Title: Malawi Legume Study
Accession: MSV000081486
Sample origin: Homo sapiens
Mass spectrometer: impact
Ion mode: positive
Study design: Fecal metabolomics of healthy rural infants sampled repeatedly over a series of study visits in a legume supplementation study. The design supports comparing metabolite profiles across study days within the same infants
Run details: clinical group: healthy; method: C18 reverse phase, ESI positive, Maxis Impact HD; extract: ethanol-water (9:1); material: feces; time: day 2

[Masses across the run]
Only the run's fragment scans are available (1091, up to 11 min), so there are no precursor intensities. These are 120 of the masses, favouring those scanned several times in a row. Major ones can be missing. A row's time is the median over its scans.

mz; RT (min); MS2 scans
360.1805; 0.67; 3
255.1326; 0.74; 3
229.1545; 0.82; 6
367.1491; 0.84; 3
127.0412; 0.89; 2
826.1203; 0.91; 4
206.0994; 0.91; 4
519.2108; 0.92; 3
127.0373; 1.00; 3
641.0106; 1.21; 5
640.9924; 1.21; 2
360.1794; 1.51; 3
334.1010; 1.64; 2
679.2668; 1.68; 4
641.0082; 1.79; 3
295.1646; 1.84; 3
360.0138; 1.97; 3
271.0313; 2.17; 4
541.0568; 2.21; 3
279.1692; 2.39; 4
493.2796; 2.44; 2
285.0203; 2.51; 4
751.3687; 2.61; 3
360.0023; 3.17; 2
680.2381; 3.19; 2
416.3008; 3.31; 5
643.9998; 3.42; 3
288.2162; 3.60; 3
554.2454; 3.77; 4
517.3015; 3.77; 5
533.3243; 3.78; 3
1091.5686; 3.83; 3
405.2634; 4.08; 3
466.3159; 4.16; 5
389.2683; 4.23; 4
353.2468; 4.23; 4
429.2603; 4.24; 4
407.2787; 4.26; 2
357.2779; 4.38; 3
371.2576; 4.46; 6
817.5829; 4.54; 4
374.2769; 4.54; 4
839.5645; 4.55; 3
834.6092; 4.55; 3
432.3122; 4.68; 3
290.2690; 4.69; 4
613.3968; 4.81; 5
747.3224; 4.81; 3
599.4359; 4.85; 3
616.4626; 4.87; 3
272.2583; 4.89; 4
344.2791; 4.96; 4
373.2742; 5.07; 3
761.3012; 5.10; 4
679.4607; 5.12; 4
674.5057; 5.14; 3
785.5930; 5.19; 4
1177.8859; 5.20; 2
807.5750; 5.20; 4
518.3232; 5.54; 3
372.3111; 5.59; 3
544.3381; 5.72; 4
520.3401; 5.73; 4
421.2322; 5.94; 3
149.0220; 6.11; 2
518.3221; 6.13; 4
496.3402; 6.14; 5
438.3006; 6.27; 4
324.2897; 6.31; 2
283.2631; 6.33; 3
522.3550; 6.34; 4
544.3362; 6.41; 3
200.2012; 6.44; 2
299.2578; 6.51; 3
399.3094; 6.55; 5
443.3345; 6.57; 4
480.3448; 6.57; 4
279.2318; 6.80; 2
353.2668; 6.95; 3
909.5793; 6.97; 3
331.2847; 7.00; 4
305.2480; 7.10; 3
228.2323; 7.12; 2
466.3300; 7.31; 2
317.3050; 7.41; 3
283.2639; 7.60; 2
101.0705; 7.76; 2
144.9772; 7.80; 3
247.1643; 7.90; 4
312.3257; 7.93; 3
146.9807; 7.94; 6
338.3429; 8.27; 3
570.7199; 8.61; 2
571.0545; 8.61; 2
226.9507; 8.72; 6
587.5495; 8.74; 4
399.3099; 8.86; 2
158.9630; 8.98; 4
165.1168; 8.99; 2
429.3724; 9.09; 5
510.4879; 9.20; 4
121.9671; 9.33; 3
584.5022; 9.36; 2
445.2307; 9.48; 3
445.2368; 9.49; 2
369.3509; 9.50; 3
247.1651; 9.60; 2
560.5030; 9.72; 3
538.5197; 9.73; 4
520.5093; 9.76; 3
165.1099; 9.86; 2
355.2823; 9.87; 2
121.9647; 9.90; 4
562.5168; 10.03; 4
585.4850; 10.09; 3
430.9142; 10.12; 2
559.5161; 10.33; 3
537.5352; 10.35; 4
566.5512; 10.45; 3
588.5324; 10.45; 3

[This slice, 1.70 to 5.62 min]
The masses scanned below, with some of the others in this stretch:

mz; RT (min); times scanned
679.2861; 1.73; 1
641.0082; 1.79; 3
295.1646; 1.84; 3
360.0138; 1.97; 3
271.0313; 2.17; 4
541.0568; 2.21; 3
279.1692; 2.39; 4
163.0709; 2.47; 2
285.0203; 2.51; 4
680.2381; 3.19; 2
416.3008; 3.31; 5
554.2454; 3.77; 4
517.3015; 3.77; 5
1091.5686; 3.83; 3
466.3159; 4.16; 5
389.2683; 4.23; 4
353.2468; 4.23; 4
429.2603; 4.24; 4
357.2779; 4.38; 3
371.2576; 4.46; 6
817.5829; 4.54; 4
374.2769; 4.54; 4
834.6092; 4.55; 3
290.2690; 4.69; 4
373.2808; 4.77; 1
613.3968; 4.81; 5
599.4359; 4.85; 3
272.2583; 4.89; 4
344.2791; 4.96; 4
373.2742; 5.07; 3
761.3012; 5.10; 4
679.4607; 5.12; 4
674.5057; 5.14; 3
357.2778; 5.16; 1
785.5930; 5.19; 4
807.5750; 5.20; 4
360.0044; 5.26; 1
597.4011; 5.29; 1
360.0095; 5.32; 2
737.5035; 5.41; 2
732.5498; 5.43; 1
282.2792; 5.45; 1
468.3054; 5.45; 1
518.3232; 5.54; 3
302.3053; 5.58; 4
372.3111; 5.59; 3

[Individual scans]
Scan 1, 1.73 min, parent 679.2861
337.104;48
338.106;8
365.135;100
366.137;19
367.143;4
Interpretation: Ranked ion formulas (unconfirmed): C34H48O12P+, score 0.09. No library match.

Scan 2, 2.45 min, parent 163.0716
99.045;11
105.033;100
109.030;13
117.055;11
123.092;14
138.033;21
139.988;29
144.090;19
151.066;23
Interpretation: Low-mass fragments fit 117.055 C5H9O3+. Formula: undetermined. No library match.

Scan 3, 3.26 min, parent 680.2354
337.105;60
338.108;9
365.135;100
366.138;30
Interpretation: Ranked ion formulas (unconfirmed): C35H38NO13+, score 0.27. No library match.

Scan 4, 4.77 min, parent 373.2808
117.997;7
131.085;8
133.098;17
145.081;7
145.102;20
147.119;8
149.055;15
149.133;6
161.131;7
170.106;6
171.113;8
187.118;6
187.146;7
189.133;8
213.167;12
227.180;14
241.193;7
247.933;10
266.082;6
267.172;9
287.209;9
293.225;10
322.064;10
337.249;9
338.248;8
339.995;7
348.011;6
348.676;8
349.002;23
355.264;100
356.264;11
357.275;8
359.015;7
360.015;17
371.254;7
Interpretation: Low-mass fragments fit 149.133 C11H17+, 145.102 C11H13+. Formula: undetermined. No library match.

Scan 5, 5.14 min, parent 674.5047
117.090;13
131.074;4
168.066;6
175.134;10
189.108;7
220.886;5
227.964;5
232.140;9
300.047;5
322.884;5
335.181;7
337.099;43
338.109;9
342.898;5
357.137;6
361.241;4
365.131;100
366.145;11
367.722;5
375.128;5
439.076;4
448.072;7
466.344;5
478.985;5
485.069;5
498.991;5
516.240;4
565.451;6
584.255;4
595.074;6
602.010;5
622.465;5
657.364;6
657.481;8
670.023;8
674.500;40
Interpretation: Tentative composition C33H72NO12+. This scan alone may not settle the call.

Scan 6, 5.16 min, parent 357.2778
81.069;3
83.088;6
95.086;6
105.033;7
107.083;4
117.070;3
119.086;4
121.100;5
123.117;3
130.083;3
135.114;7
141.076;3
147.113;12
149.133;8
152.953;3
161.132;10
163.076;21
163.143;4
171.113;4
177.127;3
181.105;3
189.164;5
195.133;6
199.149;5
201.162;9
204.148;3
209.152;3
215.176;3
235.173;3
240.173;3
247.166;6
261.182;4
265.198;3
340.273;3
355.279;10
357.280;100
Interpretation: Tentative composition C24H37O2+.

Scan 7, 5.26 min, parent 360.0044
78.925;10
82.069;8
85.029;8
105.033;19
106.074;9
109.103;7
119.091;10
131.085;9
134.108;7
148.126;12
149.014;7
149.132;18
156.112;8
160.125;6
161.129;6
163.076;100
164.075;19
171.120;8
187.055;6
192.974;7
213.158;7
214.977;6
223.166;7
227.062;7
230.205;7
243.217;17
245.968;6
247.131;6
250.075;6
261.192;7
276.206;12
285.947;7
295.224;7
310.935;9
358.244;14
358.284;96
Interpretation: Low-mass fragments fit 149.132 C11H17+, 85.029 C4H5O2+. Formula: undetermined. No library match.

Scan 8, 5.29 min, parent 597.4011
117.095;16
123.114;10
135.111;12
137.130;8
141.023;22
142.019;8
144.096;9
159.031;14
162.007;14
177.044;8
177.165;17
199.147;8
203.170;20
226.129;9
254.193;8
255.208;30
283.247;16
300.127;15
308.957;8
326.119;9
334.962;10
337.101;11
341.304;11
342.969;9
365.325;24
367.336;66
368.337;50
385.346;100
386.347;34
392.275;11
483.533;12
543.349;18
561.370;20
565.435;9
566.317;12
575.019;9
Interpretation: Composition C33H57O9+; not identified further. This scan alone may not settle the call.

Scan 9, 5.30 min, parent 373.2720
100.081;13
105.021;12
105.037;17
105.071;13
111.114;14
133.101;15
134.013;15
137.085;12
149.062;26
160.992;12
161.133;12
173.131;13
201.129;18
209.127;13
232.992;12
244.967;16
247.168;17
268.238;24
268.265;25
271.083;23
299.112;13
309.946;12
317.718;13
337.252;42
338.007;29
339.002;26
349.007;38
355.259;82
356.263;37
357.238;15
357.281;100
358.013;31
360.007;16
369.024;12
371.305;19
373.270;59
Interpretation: Precursor loses 2 H2O to 337.252. Low-mass fragments fit 161.133 C12H17+, 133.101 C10H13+, 105.071 C8H9+. Formula: undetermined. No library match.

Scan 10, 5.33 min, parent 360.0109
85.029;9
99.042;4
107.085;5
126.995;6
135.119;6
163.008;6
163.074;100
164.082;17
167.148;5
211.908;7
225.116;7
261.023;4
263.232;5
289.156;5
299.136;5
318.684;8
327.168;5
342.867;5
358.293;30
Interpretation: [M+Na]+ of C13H11N3O4S2; probably tenoxicam, CN1C(C(=O)Nc2ccccn2)=C(O)c2sccc2S1(=O)=O or a near isomer. This scan alone may not settle the call.
Annotated peaks: 85.029: C4H5O2+ | 126.995: C4H3N2OS+
Chance of each structure for C13H11N3O4S2 [M+Na]+: tenoxicam, CN1C(C(=O)Nc2ccccn2)=C(O)c2sccc2S1(=O)=O, p=0.40 | sudoxicam, CN1C(C(=O)Nc2nccs2)=C(O)c2ccccc2S1(=O)=O, p=0.08 | not listed, p=0.52

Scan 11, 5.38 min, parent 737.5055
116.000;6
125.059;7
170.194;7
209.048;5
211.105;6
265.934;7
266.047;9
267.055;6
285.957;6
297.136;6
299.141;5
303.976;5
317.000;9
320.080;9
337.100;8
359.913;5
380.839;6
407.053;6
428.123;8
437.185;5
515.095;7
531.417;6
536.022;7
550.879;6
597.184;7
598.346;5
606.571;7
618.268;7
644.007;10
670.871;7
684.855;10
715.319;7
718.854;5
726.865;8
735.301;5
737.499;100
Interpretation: Tentative composition C36H74NaO13+. Another ion of the same compound would help confirm this.

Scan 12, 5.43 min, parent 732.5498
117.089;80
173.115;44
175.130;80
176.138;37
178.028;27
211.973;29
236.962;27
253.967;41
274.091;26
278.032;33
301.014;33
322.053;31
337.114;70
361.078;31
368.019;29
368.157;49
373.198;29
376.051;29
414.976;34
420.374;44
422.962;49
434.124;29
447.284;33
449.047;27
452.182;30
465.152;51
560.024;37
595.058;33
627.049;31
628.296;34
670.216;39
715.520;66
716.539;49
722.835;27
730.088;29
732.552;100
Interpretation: Tentative composition C36H78NO13+. This scan alone may not settle the call. Much of the strong signal is not assigned to this ion.

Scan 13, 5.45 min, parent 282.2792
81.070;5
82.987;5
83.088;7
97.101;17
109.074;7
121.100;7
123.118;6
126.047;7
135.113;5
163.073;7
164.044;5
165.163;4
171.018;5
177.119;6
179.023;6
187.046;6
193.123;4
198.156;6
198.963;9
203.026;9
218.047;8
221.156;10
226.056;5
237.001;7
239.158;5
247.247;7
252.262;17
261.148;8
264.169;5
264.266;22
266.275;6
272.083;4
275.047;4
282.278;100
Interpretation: Composition C18H36NO+; not identified further.

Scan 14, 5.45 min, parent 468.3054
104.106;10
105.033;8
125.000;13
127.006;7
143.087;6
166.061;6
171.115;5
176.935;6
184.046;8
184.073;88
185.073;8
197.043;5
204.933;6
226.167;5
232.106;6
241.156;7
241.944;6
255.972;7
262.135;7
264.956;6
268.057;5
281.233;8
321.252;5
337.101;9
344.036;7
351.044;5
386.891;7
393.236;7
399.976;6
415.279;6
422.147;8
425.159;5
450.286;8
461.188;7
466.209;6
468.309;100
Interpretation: Composition C22H47NO7P+; not identified further. This scan alone may not settle the call.
Annotated peaks: 104.106: C5H14NO+ | 105.033: C7H5O+ | 125.000: C2H6O4P+ | 184.073: C5H15NO4P+ | 241.156: C10H26O4P+ | 415.279: C19H44O7P+ (loss of C3H3N) | 468.309: C22H47NO7P+ (precursor)

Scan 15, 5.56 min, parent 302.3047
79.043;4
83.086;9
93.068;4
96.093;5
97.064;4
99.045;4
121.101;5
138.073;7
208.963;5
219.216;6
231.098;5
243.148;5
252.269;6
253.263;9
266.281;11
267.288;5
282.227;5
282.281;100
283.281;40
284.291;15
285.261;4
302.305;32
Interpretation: Tentative composition C18H40NO2+.

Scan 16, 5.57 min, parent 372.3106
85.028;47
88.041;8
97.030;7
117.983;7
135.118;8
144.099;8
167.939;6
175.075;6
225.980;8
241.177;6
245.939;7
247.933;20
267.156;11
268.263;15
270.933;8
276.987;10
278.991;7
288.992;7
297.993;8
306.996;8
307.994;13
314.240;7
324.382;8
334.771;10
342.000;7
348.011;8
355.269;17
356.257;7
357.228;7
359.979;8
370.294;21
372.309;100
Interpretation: Tentative composition C21H42NO4+.

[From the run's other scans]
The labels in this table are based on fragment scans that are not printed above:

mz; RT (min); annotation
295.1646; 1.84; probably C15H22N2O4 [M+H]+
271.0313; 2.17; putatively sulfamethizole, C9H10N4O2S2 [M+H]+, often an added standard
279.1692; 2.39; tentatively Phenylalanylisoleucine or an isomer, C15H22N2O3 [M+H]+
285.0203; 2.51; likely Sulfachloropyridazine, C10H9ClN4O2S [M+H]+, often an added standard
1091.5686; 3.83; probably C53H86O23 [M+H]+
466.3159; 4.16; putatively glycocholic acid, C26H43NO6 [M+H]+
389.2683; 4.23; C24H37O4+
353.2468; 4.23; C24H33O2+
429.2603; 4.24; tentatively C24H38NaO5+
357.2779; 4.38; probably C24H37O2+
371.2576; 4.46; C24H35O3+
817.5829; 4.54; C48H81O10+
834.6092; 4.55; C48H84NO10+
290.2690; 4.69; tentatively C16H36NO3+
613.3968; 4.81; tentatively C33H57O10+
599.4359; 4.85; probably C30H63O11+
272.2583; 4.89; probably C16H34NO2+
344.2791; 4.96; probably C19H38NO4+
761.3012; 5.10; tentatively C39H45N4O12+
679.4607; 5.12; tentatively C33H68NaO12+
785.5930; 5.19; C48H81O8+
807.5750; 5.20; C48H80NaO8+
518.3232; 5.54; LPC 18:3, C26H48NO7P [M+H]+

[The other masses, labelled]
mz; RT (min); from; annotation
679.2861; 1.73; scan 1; no label
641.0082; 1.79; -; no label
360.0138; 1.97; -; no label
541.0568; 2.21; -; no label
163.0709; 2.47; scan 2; no label
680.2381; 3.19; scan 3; no label
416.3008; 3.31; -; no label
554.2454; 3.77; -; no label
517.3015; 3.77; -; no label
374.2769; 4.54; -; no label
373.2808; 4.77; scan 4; no label
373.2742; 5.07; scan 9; no label
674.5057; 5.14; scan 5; tentatively C33H72NO12+
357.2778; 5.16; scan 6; tentatively C24H37O2+
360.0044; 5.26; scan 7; no label
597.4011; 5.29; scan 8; probably C33H57O9+
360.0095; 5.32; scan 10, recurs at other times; likely tenoxicam or an isomer, C13H11N3O4S2 [M+Na]+ (perhaps background, or a peak's tail)
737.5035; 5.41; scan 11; tentatively C36H74NaO13+
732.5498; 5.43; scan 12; tentatively C36H78NO13+ (the spectrum may be mixed)
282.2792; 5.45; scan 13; probably C18H36NO+
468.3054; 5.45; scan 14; probably C22H47NO7P+
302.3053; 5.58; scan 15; tentatively C18H40NO2+
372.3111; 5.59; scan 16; tentatively C21H42NO4+